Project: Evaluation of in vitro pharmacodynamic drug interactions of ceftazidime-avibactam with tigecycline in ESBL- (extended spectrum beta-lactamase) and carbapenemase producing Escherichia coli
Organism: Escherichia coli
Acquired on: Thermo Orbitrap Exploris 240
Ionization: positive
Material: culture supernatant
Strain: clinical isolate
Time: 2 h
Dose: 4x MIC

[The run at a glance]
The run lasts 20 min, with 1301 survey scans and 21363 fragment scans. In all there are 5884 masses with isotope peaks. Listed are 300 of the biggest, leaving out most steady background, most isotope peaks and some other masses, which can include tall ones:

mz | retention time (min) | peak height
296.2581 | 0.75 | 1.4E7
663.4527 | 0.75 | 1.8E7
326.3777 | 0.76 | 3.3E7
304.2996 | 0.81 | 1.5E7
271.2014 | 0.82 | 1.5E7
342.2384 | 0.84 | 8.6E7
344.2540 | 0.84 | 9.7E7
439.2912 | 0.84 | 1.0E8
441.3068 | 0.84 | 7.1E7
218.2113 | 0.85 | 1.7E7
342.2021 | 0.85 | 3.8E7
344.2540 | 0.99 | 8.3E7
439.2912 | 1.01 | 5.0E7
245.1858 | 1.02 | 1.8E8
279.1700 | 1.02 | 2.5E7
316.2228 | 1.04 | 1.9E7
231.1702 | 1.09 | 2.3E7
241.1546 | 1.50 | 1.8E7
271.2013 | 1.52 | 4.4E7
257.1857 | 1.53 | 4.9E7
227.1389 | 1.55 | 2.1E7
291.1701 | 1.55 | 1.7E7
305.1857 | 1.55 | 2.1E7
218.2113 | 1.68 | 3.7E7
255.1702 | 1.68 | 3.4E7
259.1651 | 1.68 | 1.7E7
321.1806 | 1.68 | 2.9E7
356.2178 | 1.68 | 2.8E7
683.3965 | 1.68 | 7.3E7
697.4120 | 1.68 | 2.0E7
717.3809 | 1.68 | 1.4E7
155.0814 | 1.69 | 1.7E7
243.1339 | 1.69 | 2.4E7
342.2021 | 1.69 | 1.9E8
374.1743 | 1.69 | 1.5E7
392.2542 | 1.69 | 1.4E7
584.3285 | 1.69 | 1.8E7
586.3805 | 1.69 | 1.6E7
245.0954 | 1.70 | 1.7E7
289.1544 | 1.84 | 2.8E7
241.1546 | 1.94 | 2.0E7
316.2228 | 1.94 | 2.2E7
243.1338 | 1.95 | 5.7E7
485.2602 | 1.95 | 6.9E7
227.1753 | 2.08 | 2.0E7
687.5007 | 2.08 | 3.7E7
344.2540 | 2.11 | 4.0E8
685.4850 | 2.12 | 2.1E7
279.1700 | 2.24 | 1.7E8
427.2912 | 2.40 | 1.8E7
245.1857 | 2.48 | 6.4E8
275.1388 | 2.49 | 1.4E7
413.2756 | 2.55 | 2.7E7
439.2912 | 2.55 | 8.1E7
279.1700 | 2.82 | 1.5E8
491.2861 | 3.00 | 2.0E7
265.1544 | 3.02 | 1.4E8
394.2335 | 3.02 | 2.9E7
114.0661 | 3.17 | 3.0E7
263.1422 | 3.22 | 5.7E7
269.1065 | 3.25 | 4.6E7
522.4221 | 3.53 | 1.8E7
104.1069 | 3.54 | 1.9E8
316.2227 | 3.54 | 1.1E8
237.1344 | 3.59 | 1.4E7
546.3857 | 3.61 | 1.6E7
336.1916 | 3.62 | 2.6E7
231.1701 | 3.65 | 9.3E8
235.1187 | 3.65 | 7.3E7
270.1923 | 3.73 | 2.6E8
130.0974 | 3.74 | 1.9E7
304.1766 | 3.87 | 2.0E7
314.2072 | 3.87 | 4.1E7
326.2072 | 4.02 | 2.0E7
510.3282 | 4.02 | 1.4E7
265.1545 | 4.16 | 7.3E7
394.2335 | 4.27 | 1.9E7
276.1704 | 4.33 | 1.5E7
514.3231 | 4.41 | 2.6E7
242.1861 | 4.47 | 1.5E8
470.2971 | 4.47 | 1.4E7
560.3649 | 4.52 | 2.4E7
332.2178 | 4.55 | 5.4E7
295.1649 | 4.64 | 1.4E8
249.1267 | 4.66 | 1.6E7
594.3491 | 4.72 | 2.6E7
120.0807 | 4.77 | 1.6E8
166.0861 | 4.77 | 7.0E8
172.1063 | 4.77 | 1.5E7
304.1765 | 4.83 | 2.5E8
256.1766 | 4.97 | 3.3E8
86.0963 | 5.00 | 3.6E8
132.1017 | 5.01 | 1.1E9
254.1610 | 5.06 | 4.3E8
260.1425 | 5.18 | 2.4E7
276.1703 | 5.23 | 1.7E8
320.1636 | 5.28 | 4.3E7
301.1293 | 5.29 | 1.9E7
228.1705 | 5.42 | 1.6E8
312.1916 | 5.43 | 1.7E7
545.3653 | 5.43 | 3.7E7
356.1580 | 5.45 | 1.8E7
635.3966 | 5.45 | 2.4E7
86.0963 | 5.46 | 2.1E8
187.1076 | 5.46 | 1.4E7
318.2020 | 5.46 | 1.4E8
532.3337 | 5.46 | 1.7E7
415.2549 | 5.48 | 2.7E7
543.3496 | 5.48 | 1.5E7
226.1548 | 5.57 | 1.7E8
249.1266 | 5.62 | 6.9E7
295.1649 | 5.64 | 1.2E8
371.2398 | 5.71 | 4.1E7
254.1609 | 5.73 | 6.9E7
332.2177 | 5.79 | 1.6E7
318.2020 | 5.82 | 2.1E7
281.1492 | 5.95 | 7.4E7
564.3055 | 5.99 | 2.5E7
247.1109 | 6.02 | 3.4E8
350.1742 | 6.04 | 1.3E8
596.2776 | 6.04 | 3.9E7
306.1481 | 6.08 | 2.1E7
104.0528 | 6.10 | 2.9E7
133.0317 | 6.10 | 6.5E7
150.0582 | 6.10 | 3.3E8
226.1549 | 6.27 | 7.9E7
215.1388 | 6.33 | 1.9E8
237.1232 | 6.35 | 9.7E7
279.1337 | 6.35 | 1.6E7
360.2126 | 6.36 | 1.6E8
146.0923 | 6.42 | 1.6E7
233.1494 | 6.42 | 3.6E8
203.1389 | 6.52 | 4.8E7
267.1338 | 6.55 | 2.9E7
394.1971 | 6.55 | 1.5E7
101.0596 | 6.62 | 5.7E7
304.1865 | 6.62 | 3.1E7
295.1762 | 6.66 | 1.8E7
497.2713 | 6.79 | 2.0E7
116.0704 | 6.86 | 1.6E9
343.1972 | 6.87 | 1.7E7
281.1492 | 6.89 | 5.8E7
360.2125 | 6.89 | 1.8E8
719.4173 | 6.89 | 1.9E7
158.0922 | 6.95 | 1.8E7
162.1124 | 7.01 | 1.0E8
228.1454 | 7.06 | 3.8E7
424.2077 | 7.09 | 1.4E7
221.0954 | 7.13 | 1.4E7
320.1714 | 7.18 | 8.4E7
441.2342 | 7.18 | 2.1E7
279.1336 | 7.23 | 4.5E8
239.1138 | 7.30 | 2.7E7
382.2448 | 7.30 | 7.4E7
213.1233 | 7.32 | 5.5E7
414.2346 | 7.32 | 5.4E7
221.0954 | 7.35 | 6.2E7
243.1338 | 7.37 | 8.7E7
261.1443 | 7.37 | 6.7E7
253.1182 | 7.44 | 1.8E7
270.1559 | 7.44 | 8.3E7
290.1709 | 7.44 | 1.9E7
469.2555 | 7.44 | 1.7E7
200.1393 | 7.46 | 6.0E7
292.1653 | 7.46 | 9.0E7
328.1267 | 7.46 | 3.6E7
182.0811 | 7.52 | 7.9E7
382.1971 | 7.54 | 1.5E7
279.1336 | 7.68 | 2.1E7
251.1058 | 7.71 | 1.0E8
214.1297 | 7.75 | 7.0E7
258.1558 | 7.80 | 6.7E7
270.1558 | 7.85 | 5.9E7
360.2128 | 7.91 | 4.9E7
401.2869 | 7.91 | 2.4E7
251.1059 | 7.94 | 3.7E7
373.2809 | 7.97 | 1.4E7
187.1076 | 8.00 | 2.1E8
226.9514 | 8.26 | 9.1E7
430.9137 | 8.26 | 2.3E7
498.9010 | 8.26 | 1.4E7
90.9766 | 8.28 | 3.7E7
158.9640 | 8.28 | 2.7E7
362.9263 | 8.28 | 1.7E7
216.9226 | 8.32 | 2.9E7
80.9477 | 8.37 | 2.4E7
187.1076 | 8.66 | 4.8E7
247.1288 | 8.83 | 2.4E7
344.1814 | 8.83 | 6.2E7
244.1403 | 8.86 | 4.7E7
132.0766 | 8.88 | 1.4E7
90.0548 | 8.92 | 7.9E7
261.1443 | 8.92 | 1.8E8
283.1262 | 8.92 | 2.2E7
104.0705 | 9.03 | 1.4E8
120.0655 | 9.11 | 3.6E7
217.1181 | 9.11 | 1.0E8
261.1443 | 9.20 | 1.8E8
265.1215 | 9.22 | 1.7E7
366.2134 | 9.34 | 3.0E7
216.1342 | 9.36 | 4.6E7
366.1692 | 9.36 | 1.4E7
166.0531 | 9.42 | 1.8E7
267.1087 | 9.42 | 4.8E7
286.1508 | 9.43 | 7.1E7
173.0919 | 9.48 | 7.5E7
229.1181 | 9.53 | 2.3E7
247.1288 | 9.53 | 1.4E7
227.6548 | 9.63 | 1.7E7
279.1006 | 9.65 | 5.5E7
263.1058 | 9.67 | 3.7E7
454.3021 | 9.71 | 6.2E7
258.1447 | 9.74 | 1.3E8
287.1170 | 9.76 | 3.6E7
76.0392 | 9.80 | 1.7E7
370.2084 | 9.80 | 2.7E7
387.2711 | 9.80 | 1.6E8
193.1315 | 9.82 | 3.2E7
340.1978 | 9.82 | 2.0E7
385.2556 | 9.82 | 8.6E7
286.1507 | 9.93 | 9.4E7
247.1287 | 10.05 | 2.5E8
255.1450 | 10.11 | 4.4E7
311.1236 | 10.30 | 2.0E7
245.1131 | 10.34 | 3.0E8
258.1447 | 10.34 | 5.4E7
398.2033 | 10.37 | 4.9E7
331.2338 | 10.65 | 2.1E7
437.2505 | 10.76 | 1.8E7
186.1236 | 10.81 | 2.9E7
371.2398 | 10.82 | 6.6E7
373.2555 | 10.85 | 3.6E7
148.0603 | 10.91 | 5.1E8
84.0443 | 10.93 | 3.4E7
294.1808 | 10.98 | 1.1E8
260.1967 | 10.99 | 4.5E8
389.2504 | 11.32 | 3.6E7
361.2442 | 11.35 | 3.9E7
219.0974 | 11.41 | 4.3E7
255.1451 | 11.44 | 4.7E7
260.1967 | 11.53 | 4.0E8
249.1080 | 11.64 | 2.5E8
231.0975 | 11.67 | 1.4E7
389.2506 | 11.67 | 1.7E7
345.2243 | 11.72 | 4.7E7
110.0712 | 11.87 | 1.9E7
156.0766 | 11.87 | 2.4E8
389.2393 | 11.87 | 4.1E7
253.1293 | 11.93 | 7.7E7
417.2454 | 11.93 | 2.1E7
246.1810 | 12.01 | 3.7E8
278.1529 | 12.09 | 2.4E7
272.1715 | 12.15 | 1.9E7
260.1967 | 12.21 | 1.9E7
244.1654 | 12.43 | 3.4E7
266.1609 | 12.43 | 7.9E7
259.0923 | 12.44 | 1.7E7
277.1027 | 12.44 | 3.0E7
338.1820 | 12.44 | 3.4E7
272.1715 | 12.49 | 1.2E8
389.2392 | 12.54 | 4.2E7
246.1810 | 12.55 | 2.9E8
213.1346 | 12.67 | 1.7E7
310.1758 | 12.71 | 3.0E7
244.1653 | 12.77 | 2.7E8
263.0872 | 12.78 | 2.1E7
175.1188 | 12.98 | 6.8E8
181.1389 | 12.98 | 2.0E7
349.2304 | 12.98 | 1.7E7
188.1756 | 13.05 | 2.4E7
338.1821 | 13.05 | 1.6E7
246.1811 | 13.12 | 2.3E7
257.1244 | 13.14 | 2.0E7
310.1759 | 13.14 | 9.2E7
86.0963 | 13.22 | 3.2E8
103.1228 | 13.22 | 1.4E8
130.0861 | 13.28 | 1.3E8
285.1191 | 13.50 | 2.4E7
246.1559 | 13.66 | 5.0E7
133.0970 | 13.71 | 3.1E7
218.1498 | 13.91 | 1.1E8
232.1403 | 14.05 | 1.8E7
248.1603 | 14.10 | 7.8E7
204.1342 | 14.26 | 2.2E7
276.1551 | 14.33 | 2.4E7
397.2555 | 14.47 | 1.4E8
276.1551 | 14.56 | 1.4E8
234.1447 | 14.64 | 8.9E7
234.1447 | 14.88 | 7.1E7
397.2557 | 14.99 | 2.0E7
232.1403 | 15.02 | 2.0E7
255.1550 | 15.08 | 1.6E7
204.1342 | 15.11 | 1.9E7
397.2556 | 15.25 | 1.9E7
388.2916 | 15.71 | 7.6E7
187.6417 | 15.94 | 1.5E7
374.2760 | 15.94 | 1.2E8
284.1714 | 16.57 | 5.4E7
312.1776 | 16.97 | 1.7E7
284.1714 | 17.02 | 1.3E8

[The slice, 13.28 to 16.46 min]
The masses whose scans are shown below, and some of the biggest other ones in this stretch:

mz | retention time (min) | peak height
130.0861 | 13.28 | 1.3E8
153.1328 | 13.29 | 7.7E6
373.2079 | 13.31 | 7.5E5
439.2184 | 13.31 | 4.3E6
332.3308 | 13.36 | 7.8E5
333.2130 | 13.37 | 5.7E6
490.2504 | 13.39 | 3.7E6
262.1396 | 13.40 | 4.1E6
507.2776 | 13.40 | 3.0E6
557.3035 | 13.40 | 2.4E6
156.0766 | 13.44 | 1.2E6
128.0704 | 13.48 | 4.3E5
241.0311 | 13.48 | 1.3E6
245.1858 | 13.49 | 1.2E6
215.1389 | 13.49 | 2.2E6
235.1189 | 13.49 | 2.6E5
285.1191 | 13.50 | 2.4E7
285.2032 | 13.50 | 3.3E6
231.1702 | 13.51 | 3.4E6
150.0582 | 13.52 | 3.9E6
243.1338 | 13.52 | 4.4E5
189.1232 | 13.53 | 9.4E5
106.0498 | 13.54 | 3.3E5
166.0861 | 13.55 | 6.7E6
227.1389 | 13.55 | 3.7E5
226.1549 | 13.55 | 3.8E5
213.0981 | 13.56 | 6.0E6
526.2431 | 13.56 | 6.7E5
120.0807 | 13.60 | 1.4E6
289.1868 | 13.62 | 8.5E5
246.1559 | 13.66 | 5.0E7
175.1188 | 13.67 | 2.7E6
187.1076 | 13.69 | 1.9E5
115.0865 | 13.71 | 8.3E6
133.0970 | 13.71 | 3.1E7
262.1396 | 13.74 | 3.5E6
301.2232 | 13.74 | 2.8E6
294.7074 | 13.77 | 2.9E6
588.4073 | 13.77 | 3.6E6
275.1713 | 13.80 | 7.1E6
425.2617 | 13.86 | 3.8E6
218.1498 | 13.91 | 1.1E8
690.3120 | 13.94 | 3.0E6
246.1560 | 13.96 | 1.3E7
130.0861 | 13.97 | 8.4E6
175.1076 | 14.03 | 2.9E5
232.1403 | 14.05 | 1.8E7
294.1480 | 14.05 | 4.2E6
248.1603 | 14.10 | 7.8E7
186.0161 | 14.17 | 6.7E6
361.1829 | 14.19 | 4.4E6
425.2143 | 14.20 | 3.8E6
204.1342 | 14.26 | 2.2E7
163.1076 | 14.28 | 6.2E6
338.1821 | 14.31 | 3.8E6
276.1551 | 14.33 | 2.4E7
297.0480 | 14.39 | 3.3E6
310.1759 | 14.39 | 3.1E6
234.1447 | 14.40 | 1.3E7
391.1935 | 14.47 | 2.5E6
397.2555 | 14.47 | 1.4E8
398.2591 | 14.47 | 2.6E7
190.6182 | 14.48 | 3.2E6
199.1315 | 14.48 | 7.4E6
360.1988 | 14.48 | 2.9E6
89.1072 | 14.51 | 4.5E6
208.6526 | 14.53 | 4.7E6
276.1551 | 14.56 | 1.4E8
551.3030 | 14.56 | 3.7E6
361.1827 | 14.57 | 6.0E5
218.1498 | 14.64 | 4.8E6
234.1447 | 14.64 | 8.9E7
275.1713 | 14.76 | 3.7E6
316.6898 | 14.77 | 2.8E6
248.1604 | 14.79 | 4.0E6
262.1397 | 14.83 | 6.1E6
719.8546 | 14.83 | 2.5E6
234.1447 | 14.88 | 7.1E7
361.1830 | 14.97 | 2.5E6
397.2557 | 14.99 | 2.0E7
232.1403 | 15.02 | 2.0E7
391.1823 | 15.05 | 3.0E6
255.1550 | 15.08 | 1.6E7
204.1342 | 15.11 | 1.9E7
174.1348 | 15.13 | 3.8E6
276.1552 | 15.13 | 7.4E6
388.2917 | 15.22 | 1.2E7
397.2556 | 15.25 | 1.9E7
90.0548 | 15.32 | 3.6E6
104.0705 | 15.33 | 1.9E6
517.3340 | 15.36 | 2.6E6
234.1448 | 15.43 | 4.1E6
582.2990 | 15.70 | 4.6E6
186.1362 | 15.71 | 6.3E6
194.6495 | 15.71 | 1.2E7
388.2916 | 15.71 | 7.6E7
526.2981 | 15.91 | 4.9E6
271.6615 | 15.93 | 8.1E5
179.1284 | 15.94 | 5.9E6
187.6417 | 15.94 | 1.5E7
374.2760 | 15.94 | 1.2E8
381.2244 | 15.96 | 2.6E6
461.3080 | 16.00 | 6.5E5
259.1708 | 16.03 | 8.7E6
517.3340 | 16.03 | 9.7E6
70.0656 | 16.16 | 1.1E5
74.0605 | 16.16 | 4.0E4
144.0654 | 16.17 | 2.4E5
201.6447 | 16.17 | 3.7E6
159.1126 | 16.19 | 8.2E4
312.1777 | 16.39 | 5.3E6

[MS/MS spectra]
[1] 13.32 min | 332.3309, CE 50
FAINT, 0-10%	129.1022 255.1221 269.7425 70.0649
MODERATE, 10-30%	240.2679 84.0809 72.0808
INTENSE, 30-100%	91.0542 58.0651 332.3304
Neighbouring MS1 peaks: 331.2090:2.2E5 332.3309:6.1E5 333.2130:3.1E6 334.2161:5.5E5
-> Composition C23H42N+; not identified further.
Annotated peaks:
m/z 58.0651 C3H8N+
m/z 72.0808 C4H10N+
m/z 84.0809 C5H10N+
m/z 91.0542 C7H7+
m/z 240.2679 C16H34N+ loss of C7H8
m/z 332.3304 C23H42N+ (precursor)

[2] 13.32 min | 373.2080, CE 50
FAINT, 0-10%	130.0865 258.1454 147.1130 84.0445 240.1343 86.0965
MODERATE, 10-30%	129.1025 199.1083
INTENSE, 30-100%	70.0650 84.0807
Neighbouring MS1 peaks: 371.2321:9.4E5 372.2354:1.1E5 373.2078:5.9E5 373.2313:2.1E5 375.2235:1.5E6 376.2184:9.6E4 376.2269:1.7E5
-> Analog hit: PyroGlu-Pro-Lys | NCCCCC(NC(=O)C1CCCN1C(=O)C1CCC(=O)N1)C(=O)O | [M+H]+ | delta +18.0106 | +H2O. That gives C16H29N4O6+. Likely change: water added: a hydrated form, or a less dehydrated ion of the same compound.
Annotated peaks:
m/z 70.0650 C4H8N+
m/z 84.0445 C4H6NO+
m/z 84.0807 C5H10N+
m/z 129.1025 C6H13N2O+
m/z 130.0865 C6H12NO2+
m/z 147.1130 C6H15N2O2+
m/z 199.1083 C9H15N2O3+

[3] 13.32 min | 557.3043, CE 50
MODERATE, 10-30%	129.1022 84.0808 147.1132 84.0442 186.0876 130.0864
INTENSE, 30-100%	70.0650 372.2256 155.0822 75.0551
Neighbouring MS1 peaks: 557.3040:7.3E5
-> C23H41N8O8+; most likely C23H40N8O8 as [M+H]+. No structure assigned.
Candidates for C23H40N8O8 [M+H]+, with the chance of each:
CC(NC(=O)CNC(=O)C1CCCN1C(=O)C(CCC(N)=O)NC(=O)CN)C(=O)NC(CCCCN)C(=O)O (in silico): 0.16
none of these: 0.84
Annotated peaks:
m/z 70.0650 C4H8N+
m/z 75.0551 C2H7N2O+
m/z 84.0442 C4H6NO+
m/z 84.0808 C5H10N+
m/z 129.1022 C6H13N2O+
m/z 130.0864 C6H12NO2+
m/z 147.1132 C6H15N2O2+
m/z 155.0822 C7H11N2O2+
m/z 186.0876 C7H12N3O3+

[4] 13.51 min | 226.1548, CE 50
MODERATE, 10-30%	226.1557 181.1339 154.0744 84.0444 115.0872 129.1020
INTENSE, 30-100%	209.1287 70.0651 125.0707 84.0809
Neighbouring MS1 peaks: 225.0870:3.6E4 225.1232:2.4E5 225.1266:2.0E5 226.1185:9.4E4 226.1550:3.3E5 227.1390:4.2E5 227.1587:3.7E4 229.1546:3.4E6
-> C11H20N3O2+; most likely C11H19N3O2 as [M+H]+. No structure assigned.
Annotated peaks:
m/z 70.0651 C4H8N+
m/z 84.0444 C4H6NO+
m/z 84.0809 C5H10N+
m/z 115.0872 C5H11N2O+
m/z 125.0707 C6H9N2O+
m/z 129.1020 C6H13N2O+ loss of C5H7NO
m/z 154.0744 C7H10N2O2+•
m/z 181.1339 C10H17N2O+ loss of CH3NO
m/z 209.1287 C11H17N2O2+ loss of NH3
m/z 226.1557 C11H20N3O2+ (precursor)

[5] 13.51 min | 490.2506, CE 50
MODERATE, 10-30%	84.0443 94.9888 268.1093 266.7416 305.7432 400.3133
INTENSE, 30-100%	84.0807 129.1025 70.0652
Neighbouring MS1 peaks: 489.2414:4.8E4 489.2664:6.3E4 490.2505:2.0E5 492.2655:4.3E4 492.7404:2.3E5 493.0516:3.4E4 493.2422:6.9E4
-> C20H36N5O9+; most likely C20H35N5O9 as [M+H]+. No structure assigned.
Annotated peaks:
m/z 70.0652 C4H8N+
m/z 84.0443 C4H6NO+
m/z 84.0807 C5H10N+
m/z 129.1025 C6H13N2O+
m/z 268.1093 C17H16O3+•

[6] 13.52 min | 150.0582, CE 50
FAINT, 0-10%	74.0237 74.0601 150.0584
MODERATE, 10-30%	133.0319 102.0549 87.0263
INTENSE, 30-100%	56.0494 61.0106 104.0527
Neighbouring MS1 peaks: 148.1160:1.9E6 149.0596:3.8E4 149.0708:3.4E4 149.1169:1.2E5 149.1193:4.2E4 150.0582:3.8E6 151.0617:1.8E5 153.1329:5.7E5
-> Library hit: Methionine; C5H11NO2S; [M+H]+; CSCCC(N)C(=O)O. Stereochemistry is not determined.
Annotated peaks:
m/z 56.0494 C3H6N+ loss of C2H6O2S
m/z 61.0106 C2H5S+ loss of C3H7NO2
m/z 74.0237 C2H4NO2+ loss of C3H8S
m/z 74.0601 C3H8NO+ loss of C2H4OS
m/z 87.0263 C4H7S+ loss of CH5NO2
m/z 102.0549 C4H8NO2+ loss of CH4S
m/z 104.0527 C4H10NS+ loss of CH2O2
m/z 133.0319 C5H9O2S+ loss of NH3
m/z 150.0584 C5H12NO2S+ (precursor)

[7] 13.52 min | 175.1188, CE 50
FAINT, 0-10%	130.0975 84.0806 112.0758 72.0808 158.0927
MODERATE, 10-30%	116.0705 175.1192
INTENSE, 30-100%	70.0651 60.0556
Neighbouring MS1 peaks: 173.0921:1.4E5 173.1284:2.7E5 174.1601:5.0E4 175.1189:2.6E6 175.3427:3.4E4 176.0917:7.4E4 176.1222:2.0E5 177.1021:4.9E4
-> [M+H]+, C6H14N4O2, C(CCNC(=N)N)C(N)C(=O)O, Arginine [level 2] Regioisomers cannot be ruled out by MS2.
Annotated peaks:
m/z 70.0651 C4H8N+
m/z 72.0808 C4H10N+
m/z 116.0705 C5H10NO2+ (*CCCC(N)C(=O)O)
m/z 130.0975 C5H12N3O+ loss of CH3NO
m/z 158.0927 C6H12N3O2+ loss of NH3
m/z 175.1192 C6H15N4O2+ (precursor)

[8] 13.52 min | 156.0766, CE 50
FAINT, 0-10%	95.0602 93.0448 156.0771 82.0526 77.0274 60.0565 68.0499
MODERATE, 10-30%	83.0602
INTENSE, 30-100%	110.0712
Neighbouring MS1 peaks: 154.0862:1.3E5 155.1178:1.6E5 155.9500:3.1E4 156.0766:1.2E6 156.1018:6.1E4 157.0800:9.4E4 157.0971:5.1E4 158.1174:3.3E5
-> C6H9N3O2, seen as [M+H]+. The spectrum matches histidine, NC(Cc1cnc[nH]1)C(=O)O (MSI level 2). Regioisomers cannot be ruled out by MS2.
Annotated peaks:
m/z 68.0499 C4H6N+ loss of C2H4N2O2
m/z 83.0602 C4H7N2+ (*Cc1cnc[nH]1)
m/z 93.0448 C5H5N2+ loss of CH5NO2
m/z 95.0602 C5H7N2+ loss of CH3NO2
m/z 110.0712 C5H8N3+ histidine immonium
m/z 156.0771 C6H10N3O2+ (precursor)

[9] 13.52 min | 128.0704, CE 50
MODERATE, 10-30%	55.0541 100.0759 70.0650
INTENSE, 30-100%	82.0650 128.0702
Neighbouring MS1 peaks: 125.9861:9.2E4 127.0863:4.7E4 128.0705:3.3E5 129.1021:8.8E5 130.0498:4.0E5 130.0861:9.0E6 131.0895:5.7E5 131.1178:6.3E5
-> Composition C6H10NO2+; not identified further.
Candidates, with the chance of each:
O=C(O)C1=NCCCC1 as [M+H]+: 0.31
Isoguvacine, O=C(O)C1=CCNCC1 as [M+H]+: 0.07
O=C(O)C1CCC(O)CN1 as [M+H-H2O]+: 0.04
4-Methylene-proline, C=C1CNC(C(=O)O)C1 as [M+H]+: 0.04
none of these: 0.54
Annotated peaks:
m/z 55.0541 C4H7+ loss of C2H3NO2
m/z 70.0650 C4H8N+ loss of C2H2O2
m/z 82.0650 C5H8N+ loss of CH2O2
m/z 100.0759 C5H10NO+ loss of CO
m/z 128.0702 C6H10NO2+ (precursor)

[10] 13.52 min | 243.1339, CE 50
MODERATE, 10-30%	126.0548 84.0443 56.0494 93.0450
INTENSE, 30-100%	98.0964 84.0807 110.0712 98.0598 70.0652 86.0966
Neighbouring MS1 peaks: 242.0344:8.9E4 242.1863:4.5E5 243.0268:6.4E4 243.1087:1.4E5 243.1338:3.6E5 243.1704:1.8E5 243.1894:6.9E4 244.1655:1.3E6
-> Composition C11H19N2O4+; not identified further.
Annotated peaks:
m/z 56.0494 C3H6N+
m/z 70.0652 C4H8N+
m/z 84.0443 C4H6NO+
m/z 84.0807 C5H10N+
m/z 86.0966 C5H12N+
m/z 93.0450 C5H5N2+
m/z 98.0598 C5H8NO+
m/z 98.0964 C6H12N+
m/z 126.0548 C6H8NO2+

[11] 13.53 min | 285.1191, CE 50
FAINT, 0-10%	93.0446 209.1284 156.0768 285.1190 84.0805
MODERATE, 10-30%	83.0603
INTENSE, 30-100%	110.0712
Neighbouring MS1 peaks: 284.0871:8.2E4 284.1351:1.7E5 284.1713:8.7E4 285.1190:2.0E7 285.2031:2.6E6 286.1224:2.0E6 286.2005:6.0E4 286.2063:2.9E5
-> C11H17N4O5+; most likely C11H16N4O5 as [M+H]+. No structure assigned.
Candidates for C11H16N4O5 [M+H]+, with the chance of each:
Glutamylhistidine, NC(CCC(=O)O)C(=O)NC(Cc1c[nH]cn1)C(=O)O: 0.23
none of these: 0.77
Annotated peaks:
m/z 83.0603 C4H7N2+
m/z 93.0446 C5H5N2+
m/z 110.0712 C5H8N3+
m/z 285.1190 C11H17N4O5+ (precursor)

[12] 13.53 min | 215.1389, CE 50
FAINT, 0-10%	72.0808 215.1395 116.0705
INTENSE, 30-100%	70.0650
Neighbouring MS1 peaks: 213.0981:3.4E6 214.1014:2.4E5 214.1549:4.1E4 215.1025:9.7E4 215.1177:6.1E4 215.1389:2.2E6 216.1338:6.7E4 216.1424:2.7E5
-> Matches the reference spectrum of H-Pro-Val-OH. Formula C10H18N2O3, ion [M+H]+, structure CC(C)C(NC(=O)C1CCCN1)C(=O)O. Regioisomers cannot be ruled out by MS2.
Annotated peaks:
m/z 70.0650 C4H8N+ pyrrolinium (proline/pyrrolidine immonium)
m/z 72.0808 C4H10N+ valine immonium
m/z 116.0705 C5H10NO2+ (*NC(C(=O)O)C(C)C)
m/z 215.1395 C10H19N2O3+ (precursor)

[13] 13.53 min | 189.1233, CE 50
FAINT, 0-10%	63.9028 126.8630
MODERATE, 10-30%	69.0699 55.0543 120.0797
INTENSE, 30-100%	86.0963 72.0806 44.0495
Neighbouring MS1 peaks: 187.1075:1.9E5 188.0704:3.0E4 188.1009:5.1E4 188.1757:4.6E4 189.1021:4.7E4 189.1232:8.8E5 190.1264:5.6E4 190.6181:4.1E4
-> C8H17N2O3+; most likely C8H16N2O3 as [M+H]+. No structure assigned.
Annotated peaks:
m/z 44.0495 C2H6N+
m/z 55.0543 C4H7+
m/z 69.0699 C5H9+
m/z 72.0806 C4H10N+
m/z 86.0963 C5H12N+

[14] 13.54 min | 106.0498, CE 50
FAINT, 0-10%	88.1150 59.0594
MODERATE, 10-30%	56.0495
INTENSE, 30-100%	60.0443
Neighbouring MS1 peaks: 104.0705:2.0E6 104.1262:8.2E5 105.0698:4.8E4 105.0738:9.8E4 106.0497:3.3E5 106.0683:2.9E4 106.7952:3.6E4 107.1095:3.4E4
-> C3H8NO3+; most likely C3H7NO3 as [M+H]+. No structure assigned.
Annotated peaks:
m/z 60.0443 C2H6NO+ loss of CH2O2

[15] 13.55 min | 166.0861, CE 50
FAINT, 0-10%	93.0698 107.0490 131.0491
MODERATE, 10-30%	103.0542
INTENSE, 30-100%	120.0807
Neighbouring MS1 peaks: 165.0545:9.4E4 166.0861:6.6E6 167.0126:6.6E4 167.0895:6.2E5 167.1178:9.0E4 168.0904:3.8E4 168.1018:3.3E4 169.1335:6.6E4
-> Neutral formula C9H11NO2 ([M+H]+); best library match Phenylalanine, SMILES NC(Cc1ccccc1)C(=O)O. Stereochemistry is not determined.
Annotated peaks:
m/z 93.0698 C7H9+ loss of C2H3NO2
m/z 103.0542 C8H7+ loss of CH5NO2
m/z 107.0490 C7H7O+ loss of C2H5NO
m/z 120.0807 C8H10N+ loss of CH2O2
m/z 131.0491 C9H7O+ loss of H2O + NH3

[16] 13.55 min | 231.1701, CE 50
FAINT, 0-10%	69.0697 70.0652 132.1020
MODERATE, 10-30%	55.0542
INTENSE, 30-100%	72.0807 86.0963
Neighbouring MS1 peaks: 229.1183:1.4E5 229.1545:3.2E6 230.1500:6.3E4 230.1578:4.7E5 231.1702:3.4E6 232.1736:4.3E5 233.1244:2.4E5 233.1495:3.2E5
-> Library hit: ValylIsoleucine; C11H22N2O3; [M+H]+; CCC(C)C(NC(=O)C(N)C(C)C)C(=O)O. Regioisomers cannot be ruled out by MS2.
Annotated peaks:
m/z 55.0542 C4H7+
m/z 70.0652 C4H8N+
m/z 72.0807 C4H10N+
m/z 86.0963 C5H12N+
m/z 132.1020 C6H14NO2+ loss of C5H9NO

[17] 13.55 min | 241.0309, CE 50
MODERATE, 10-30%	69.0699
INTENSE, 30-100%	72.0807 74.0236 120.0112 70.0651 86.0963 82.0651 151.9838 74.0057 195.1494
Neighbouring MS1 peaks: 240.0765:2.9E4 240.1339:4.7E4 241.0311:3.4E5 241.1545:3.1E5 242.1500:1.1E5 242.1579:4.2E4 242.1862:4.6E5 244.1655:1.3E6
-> Cystine, NC(CSSCC(N)C(=O)O)C(=O)O; C6H12N2O4S2, [M+H]+. No standard was run. Class: Carboxylic acids and derivatives.
Candidates for C6H12N2O4S2 [M+H]+, with the chance of each:
Cystine, NC(CSSCC(N)C(=O)O)C(=O)O: 0.91
none of these: 0.09
Annotated peaks:
m/z 69.0699 C5H9+
m/z 70.0651 C4H8N+
m/z 72.0807 C4H10N+
m/z 74.0057 C2H4NS+
m/z 74.0236 C2H4NO2+
m/z 82.0651 C5H8N+
m/z 86.0963 C5H12N+
m/z 120.0112 C3H6NO2S+
m/z 151.9838 C3H6NO2S2+ loss of C3H7NO2

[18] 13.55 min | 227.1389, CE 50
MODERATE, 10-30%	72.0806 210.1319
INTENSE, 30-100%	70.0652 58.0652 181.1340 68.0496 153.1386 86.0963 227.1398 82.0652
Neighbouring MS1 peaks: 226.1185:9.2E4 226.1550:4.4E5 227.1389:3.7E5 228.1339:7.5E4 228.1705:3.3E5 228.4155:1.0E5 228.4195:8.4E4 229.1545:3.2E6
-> C11H19N2O3+; most likely C11H18N2O3 as [M+H]+. No structure assigned.
Candidates for C11H18N2O3 [M+H]+, with the chance of each:
cyclo(L-Leu-L-4-Hyp), CC(C)CC1NC(=O)C2CC(O)CN2C1=O: 0.12
CC(C)CC1NC(=O)C2C(O)CCN2C1=O: 0.10
CCC(C)C1NC(=O)C2C(O)CCN2C1=O: 0.07
CCC(C)C1NC(=O)C2CCC(O)N2C1=O: 0.04
Staphyloamide A, CCC(C)C1NC(=O)C2(O)CCCN2C1=O: 0.04
none of these: 0.63
Annotated peaks:
m/z 58.0652 C3H8N+
m/z 68.0496 C4H6N+
m/z 70.0652 C4H8N+
m/z 72.0806 C4H10N+
m/z 82.0652 C5H8N+
m/z 86.0963 C5H12N+
m/z 153.1386 C9H17N2+ loss of C2H2O3
m/z 181.1340 C10H17N2O+ loss of CH2O2
m/z 227.1398 C11H19N2O3+ (precursor)

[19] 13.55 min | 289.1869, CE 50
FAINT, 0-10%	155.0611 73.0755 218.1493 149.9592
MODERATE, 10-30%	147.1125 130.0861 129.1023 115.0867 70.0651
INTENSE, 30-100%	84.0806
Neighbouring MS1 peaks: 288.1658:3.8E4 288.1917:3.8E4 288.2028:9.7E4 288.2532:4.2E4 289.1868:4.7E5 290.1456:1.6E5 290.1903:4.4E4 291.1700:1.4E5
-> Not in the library, but it fragments like alanylprolyllysine (CC(N)C(=O)N1CCCC1C(=O)NC(CCCCN)C(=O)O) offset by -26.0157 = -C2H2. Ion C12H25N4O4+, neutral C12H24N4O4. The formula is firmer than the structure.
Annotated peaks:
m/z 70.0651 C4H8N+
m/z 73.0755 C3H9N2+
m/z 84.0806 C5H10N+
m/z 115.0867 C5H11N2O+
m/z 129.1023 C6H13N2O+
m/z 130.0861 C6H12NO2+
m/z 147.1125 C6H15N2O2+
m/z 218.1493 C9H20N3O3+ loss of C3H5NO

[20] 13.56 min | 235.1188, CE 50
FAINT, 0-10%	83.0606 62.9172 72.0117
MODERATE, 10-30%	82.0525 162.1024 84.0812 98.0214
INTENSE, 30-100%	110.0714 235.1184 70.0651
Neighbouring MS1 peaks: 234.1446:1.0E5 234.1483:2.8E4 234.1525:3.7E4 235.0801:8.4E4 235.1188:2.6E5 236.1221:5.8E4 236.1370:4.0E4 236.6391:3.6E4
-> Level 3: C11H14N4O2 | [M+H]+ | Cyclo(his-pro) or isomer | O=C1NC(Cc2cnc[nH]2)C(=O)N2CCCC12.
Annotated peaks:
m/z 70.0651 C4H8N+
m/z 83.0606 C4H7N2+
m/z 110.0714 C5H8N3+
m/z 162.1024 C9H12N3+ loss of C2H3NO2
m/z 235.1184 C11H15N4O2+ (precursor)

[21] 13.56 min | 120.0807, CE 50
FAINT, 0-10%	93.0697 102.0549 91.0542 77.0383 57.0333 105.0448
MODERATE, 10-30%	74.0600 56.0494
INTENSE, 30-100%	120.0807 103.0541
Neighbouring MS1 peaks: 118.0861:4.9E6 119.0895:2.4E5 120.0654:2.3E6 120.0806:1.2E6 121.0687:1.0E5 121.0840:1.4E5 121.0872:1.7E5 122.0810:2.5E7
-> Composition C8H10N+; not identified further. May be an in-source fragment.
Annotated peaks:
m/z 56.0494 C3H6N+ loss of C5H4
m/z 77.0383 C6H5+ loss of C2H5N
m/z 91.0542 C7H7+ loss of CH3N
m/z 93.0697 C7H9+ loss of HCN
m/z 103.0541 C8H7+ loss of NH3
m/z 120.0807 C8H10N+ (precursor)

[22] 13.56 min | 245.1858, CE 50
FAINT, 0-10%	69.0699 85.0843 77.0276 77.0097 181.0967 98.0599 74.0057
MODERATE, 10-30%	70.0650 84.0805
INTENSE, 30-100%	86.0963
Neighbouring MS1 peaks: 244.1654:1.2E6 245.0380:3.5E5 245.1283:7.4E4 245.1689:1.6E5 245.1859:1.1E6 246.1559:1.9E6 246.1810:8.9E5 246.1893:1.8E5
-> C12H25N2O3+; most likely C12H24N2O3 as [M+H]+. No structure assigned. Class: Carboxylic acids and derivatives.
Annotated peaks:
m/z 69.0699 C5H9+
m/z 70.0650 C4H8N+
m/z 84.0805 C5H10N+
m/z 86.0963 C5H12N+

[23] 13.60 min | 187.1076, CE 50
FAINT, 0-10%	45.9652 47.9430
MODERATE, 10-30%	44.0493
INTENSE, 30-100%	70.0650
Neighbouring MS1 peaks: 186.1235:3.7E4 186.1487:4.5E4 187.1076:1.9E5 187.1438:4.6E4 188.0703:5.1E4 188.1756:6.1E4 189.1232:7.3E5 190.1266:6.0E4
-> C8H15N2O3+; most likely C8H14N2O3 as [M+H]+. No structure assigned. Class: Carboxylic acids and derivatives.
Candidates for C8H14N2O3 [M+H]+, with the chance of each:
Alanyl-proline, CC(N)C(=O)N1CCCC1C(=O)O: 0.35
Methyl prolylglycinate, COC(=O)CNC(=O)C1CCCN1: 0.05
none of these: 0.60
Annotated peaks:
m/z 44.0493 C2H6N+
m/z 70.0650 C4H8N+

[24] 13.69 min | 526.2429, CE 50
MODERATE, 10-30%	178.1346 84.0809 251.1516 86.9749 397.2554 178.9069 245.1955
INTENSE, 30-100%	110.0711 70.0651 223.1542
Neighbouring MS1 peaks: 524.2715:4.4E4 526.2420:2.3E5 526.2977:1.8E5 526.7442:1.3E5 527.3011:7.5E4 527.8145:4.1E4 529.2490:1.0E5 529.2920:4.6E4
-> Low-mass fragments fit 110.0711 C5H8N3+, 84.0809 C5H10N+, 70.0651 C4H8N+. Often a marker: 110.0711 (histidine immonium), 84.0809 (lysine or pipecolate immonium), 70.0651 (proline immonium); isomers are possible. Formula: undetermined. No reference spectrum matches.

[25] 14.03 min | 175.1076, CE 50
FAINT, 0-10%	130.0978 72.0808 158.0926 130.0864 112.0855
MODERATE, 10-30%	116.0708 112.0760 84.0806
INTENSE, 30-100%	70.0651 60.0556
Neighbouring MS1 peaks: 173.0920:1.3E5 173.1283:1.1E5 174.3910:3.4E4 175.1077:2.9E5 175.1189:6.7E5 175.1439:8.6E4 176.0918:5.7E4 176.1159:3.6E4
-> C7H15N2O3+; most likely C7H14N2O3 as [M+H]+. No structure assigned. The spectrum may be mixed.
Annotated peaks:
m/z 70.0651 C4H8N+
m/z 72.0808 C4H10N+
m/z 84.0806 C5H10N+ loss of C2H5NO3
m/z 112.0760 C6H10NO+ loss of CH5NO2
m/z 116.0708 C5H10NO2+ loss of C2H5NO

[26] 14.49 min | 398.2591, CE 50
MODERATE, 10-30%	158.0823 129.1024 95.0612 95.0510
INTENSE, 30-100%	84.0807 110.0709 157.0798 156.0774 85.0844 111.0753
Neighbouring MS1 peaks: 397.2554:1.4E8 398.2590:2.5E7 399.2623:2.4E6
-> [M+H]+ of C18H32N6O4; a weak lead is CC(C)CC(NC(=O)C(Cc1cnc[nH]1)NC(=O)C(N)CCCCN)C(=O)O or something close to it. The selected precursor is its M+1 isotope peak.

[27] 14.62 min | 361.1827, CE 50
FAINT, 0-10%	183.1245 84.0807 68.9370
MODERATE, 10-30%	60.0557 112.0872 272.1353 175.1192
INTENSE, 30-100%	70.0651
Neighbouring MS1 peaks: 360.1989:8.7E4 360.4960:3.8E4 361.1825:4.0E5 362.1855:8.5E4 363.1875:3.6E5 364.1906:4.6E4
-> C13H25N6O6+; most likely C13H24N6O6 as [M+H]+. No structure assigned.
Candidates for C13H24N6O6 [M+H]+, with the chance of each:
Arg-Gly-Glu, NC(N)=NCCCC(N)C(=O)NCC(=O)NC(CCC(=O)O)C(=O)O: 0.10
none of these: 0.90
Annotated peaks:
m/z 70.0651 C4H8N+
m/z 84.0807 C5H10N+
m/z 112.0872 C5H10N3+
m/z 175.1192 C6H15N4O2+
m/z 183.1245 C8H15N4O+
m/z 272.1353 C10H18N5O4+ loss of C3H7NO2

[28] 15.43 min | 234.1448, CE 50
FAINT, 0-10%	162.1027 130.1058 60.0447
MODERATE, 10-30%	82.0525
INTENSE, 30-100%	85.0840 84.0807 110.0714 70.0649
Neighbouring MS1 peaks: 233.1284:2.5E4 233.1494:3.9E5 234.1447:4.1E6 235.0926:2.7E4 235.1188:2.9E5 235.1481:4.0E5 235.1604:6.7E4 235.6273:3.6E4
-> C9H20N3O4+; most likely C9H19N3O4 as [M+H]+. No structure assigned. Class: Carboxylic acids and derivatives.
Candidates for C9H19N3O4 [M+H]+, with the chance of each:
Seryl-lysine, NCCCCC(NC(=O)C(N)CO)C(=O)O: 0.18
none of these: 0.82
Annotated peaks:
m/z 60.0447 C2H6NO+
m/z 70.0649 C4H8N+
m/z 84.0807 C5H10N+
m/z 110.0714 C5H8N3+
m/z 162.1027 C9H12N3+

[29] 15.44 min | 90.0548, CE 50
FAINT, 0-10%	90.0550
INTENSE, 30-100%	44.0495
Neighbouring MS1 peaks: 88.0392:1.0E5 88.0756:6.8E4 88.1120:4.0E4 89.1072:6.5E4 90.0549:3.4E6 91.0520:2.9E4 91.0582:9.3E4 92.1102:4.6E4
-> C3H8NO2+; most likely C3H7NO2 as [M+H]+. No structure assigned. This scan alone may not settle the call.
Candidates for C3H7NO2 [M+H]+, with the chance of each:
Alanine, CC(N)C(=O)O: 0.31
beta-Alanine, NCCC(=O)O: 0.04
Sarcosine, CNCC(=O)O: 0.04
none of these: 0.61
Annotated peaks:
m/z 44.0495 C2H6N+ loss of CH2O2
m/z 90.0550 C3H8NO2+ (precursor)

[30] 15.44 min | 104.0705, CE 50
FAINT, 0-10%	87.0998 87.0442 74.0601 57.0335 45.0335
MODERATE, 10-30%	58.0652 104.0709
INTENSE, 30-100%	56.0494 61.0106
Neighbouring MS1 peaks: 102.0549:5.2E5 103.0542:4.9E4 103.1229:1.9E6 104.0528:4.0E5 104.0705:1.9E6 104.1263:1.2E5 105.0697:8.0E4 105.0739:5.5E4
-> C4H10NO2+; most likely C4H9NO2 as [M+H]+. No structure assigned.
Candidates for C4H9NO2 [M+H]+, with the chance of each:
(3-aminooxetan-3-yl)methanol, NC1(CO)COC1: 0.11
none of these: 0.89
Annotated peaks:
m/z 56.0494 C3H6N+ loss of CH4O2
m/z 57.0335 C3H5O+ loss of CH5NO
m/z 58.0652 C3H8N+ loss of CH2O2
m/z 74.0601 C3H8NO+ loss of CH2O
m/z 87.0442 C4H7O2+ loss of NH3
m/z 104.0709 C4H10NO2+ (precursor)

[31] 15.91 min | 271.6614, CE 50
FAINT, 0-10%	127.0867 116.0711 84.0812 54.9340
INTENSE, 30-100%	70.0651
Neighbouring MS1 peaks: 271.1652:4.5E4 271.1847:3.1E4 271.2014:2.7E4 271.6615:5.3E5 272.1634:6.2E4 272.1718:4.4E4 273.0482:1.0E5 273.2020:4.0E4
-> Low-mass fragments fit 70.0651 C4H8N+. Often a marker: 70.0651 (proline immonium); isomers are possible. Formula: undetermined. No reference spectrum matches.

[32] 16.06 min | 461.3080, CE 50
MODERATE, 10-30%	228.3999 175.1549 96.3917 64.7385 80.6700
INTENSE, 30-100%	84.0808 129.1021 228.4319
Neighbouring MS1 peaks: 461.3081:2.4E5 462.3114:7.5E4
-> Tentative composition C20H41N6O6+. This scan alone may not settle the call.
Annotated peaks:
m/z 84.0808 C5H10N+
m/z 129.1021 C6H13N2O+
m/z 175.1549 C7H19N4O+

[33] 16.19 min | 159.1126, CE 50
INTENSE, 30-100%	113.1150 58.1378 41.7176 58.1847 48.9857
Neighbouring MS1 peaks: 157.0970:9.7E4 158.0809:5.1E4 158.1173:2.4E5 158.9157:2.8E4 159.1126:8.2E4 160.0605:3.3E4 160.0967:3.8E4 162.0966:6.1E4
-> Tentative composition C7H15N2O2+. Another ion of the same compound would help confirm this. Some main peaks are unassigned, so the spectrum may be mixed.

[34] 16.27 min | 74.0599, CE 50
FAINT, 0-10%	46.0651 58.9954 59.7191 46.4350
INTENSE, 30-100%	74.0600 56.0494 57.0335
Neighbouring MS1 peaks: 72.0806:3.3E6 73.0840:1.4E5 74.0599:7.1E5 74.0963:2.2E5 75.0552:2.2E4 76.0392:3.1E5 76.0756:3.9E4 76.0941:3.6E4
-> Composition C3H8NO+; not identified further. May be an in-source fragment.
Annotated peaks:
m/z 46.0651 C2H8N+ loss of CO
m/z 56.0494 C3H6N+ loss of H2O
m/z 57.0335 C3H5O+ loss of NH3
m/z 74.0600 C3H8NO+ (precursor)

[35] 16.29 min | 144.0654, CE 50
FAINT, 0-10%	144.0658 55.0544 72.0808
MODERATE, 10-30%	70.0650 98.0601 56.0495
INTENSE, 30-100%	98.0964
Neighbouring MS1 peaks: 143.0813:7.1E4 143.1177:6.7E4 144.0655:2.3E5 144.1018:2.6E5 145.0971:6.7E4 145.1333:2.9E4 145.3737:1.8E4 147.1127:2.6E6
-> C6H10NO3+; most likely C6H9NO3 as [M+H]+. No structure assigned. Some main peaks are unassigned, so the spectrum may be mixed. The spectrum may be mixed.

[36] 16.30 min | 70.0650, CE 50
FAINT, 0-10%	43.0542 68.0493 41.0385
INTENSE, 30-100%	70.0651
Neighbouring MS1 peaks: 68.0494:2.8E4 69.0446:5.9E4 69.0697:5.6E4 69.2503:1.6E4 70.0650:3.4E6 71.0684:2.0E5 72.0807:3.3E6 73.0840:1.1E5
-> Composition C4H8N+; not identified further.
Annotated peaks:
m/z 41.0385 C3H5+ loss of CH3N
m/z 43.0542 C3H7+ loss of HCN
m/z 70.0651 C4H8N+ (precursor)

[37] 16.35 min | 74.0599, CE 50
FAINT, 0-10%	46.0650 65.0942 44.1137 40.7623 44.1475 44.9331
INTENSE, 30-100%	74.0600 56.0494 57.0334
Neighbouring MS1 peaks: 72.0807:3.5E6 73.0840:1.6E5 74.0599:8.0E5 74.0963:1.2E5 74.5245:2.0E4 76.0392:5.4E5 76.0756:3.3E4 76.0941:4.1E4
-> C3H8NO+; most likely C3H7NO as [M+H]+. No structure assigned.
Candidates for C3H7NO [M+H]+, with the chance of each:
Aminoacetone, CC(=O)CN: 0.39
Propanamide, CCC(N)=O: 0.09
2-aminoprop-2-en-1-ol, C=C(N)CO: 0.03
none of these: 0.49
Annotated peaks:
m/z 46.0650 C2H8N+ loss of CO
m/z 56.0494 C3H6N+ loss of H2O
m/z 57.0334 C3H5O+ loss of NH3
m/z 74.0600 C3H8NO+ (precursor)

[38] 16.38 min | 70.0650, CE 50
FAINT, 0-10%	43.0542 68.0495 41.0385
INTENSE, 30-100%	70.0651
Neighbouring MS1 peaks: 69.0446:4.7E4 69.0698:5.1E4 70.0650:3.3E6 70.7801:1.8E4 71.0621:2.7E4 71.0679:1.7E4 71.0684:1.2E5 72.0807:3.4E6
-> Composition C4H8N+; not identified further.
Annotated peaks:
m/z 41.0385 C3H5+ loss of CH3N
m/z 43.0542 C3H7+ loss of HCN
m/z 70.0651 C4H8N+ (precursor)

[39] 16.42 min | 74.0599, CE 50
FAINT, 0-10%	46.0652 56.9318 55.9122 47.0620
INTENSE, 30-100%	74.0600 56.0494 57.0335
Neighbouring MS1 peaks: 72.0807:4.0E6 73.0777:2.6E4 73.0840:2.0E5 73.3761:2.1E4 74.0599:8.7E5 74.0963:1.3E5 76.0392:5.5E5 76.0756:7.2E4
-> C3H8NO+; most likely C3H7NO as [M+H]+. No structure assigned.
Candidates for C3H7NO [M+H]+, with the chance of each:
Aminoacetone, CC(=O)CN: 0.39
Propanamide, CCC(N)=O: 0.09
2-aminoprop-2-en-1-ol, C=C(N)CO: 0.03
none of these: 0.49
Annotated peaks:
m/z 46.0652 C2H8N+ loss of CO
m/z 56.0494 C3H6N+ loss of H2O
m/z 57.0335 C3H5O+ loss of NH3
m/z 74.0600 C3H8NO+ (precursor)

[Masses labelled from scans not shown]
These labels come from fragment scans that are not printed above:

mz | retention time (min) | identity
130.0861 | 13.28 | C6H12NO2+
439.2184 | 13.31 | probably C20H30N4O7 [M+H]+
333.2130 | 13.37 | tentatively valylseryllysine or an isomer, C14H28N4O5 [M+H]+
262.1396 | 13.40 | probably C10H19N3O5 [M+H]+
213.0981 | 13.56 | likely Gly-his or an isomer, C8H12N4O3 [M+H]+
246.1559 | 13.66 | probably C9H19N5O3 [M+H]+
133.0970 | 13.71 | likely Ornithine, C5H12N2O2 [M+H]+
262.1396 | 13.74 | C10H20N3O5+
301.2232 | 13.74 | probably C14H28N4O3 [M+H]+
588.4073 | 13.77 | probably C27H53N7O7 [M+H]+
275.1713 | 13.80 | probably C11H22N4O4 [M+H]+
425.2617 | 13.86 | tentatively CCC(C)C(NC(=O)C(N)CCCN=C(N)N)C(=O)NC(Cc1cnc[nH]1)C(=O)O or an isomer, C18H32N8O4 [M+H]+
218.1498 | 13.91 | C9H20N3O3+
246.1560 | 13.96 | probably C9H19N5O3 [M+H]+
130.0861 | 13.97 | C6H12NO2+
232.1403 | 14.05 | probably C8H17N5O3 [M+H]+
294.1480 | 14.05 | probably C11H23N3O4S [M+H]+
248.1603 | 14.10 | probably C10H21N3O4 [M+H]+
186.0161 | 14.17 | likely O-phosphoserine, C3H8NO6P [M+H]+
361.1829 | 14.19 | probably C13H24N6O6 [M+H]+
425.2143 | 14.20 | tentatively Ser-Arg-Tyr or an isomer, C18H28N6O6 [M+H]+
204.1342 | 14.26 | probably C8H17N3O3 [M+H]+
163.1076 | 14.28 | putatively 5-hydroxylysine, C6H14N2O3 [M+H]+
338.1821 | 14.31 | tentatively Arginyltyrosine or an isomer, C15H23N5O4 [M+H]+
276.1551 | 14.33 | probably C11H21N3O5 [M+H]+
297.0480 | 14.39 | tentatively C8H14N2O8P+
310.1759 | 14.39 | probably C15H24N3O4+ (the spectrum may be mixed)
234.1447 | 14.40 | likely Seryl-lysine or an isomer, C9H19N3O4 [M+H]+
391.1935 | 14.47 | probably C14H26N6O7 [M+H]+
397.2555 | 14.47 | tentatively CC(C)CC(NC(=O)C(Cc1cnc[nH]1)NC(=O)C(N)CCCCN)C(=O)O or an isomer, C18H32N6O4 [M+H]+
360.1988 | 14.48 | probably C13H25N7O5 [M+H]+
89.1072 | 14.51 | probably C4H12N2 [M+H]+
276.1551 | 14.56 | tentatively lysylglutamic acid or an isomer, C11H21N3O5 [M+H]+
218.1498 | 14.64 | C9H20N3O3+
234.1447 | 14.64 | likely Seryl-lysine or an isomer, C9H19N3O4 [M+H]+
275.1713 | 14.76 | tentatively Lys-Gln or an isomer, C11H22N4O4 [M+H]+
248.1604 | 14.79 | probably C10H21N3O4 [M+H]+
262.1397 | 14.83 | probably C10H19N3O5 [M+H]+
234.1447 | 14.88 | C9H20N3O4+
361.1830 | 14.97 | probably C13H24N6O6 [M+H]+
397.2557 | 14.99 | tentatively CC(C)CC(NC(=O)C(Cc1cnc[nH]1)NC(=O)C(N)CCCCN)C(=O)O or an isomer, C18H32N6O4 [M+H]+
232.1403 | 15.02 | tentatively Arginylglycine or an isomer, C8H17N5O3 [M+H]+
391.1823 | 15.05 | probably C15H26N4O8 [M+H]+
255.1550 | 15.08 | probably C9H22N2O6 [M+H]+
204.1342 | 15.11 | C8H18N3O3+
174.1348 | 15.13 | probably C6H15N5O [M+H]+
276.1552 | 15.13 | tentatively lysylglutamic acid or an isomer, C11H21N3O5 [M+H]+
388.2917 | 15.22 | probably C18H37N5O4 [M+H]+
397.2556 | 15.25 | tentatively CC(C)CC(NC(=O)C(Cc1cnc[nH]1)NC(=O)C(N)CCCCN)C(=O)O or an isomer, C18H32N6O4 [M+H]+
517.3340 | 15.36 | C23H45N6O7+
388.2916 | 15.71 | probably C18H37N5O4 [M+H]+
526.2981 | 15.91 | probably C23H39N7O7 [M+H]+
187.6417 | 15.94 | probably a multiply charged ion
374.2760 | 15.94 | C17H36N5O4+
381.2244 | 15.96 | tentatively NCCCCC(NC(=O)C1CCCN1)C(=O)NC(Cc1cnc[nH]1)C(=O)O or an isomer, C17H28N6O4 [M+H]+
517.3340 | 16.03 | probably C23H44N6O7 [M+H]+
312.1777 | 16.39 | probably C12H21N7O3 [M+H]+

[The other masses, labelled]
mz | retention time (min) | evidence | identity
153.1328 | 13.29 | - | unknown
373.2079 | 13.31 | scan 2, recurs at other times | C16H29N4O6+ (perhaps background, or a peak's tail)
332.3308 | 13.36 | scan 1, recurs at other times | C23H42N+ (perhaps background, or a peak's tail)
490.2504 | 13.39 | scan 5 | probably C20H35N5O9 [M+H]+
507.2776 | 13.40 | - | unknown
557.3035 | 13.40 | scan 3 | probably C23H40N8O8 [M+H]+
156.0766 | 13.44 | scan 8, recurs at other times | putatively histidine, C6H9N3O2 [M+H]+ (perhaps background, or a peak's tail)
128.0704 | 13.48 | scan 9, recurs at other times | C6H10NO2+ (perhaps background, or a peak's tail)
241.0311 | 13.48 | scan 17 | Cystine, C6H12N2O4S2 [M+H]+
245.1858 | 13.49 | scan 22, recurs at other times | probably C12H24N2O3 [M+H]+ (perhaps background, or a peak's tail)
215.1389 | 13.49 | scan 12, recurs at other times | putatively H-Pro-Val-OH, C10H18N2O3 [M+H]+ (perhaps background, or a peak's tail)
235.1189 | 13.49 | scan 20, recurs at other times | tentatively Cyclo(his-pro) or an isomer, C11H14N4O2 [M+H]+ (perhaps background, or a peak's tail)
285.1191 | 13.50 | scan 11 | probably C11H16N4O5 [M+H]+
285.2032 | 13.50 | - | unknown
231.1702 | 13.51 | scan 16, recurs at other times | putatively ValylIsoleucine or an isomer, C11H22N2O3 [M+H]+ (perhaps background, or a peak's tail)
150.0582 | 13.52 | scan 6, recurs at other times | putatively Methionine, C5H11NO2S [M+H]+ (perhaps background, or a peak's tail)
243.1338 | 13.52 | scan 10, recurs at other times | C11H19N2O4+ (perhaps background, or a peak's tail)
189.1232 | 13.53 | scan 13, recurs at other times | probably C8H16N2O3 [M+H]+ (perhaps background, or a peak's tail)
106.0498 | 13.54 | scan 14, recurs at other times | probably C3H7NO3 [M+H]+ (perhaps background, or a peak's tail)
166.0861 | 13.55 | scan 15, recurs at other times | putatively Phenylalanine, C9H11NO2 [M+H]+ (perhaps background, or a peak's tail)
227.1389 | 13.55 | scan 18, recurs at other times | probably C11H18N2O3 [M+H]+ (perhaps background, or a peak's tail)
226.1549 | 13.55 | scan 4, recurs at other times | probably C11H19N3O2 [M+H]+ (perhaps background, or a peak's tail)
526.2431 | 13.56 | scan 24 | unknown
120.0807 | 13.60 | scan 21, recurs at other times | C8H10N+ (perhaps background, or a peak's tail)
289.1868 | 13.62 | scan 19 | C12H25N4O4+
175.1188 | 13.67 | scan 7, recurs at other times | putatively Arginine, C6H14N4O2 [M+H]+ (perhaps background, or a peak's tail)
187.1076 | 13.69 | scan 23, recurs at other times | probably C8H14N2O3 [M+H]+ (perhaps background, or a peak's tail)
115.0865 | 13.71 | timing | probably [M+H-H2O]+ of the molecule that gives 133.0970 (likely Ornithine)
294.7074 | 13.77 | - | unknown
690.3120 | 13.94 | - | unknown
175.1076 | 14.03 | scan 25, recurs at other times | probably C7H14N2O3 [M+H]+ (the spectrum may be mixed) (perhaps background, or a peak's tail)
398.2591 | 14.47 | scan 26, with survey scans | probably an isotope peak of 397.2555
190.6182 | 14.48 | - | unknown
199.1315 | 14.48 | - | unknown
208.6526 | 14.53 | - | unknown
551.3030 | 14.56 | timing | probably [2M+H]+ of the molecule that gives 276.1551 (tentatively lysylglutamic acid or an isomer)
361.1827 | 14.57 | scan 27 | probably C13H24N6O6 [M+H]+
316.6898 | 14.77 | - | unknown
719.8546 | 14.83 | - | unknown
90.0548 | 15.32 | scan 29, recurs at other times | probably C3H7NO2 [M+H]+ (perhaps background, or a peak's tail)
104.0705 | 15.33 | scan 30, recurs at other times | probably C4H9NO2 [M+H]+ (perhaps background, or a peak's tail)
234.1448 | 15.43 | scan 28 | probably C9H19N3O4 [M+H]+
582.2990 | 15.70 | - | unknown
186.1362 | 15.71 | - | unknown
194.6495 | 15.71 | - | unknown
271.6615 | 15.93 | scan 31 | unknown
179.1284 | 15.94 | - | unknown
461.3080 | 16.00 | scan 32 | tentatively C20H41N6O6+
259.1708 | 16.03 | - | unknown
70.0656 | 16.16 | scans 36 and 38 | C4H8N+
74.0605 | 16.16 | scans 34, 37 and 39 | probably C3H7NO [M+H]+
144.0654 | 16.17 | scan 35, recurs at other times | probably C6H9NO3 [M+H]+ (the spectrum may be mixed) (perhaps background, or a peak's tail)
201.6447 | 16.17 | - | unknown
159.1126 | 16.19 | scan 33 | tentatively C7H15N2O2+ (the spectrum may be mixed)

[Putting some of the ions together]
- At 13.71 min, 2 masses probably come from one molecule, likely Ornithine (C5H12N2O2): 133.0970 [M+H]+ and 115.0865 [M+H-H2O]+.
- At 14.56 min, 2 masses probably come from one molecule, tentatively lysylglutamic acid or an isomer (C11H21N3O5): 276.1551 [M+H]+ and 551.3030 [2M+H]+.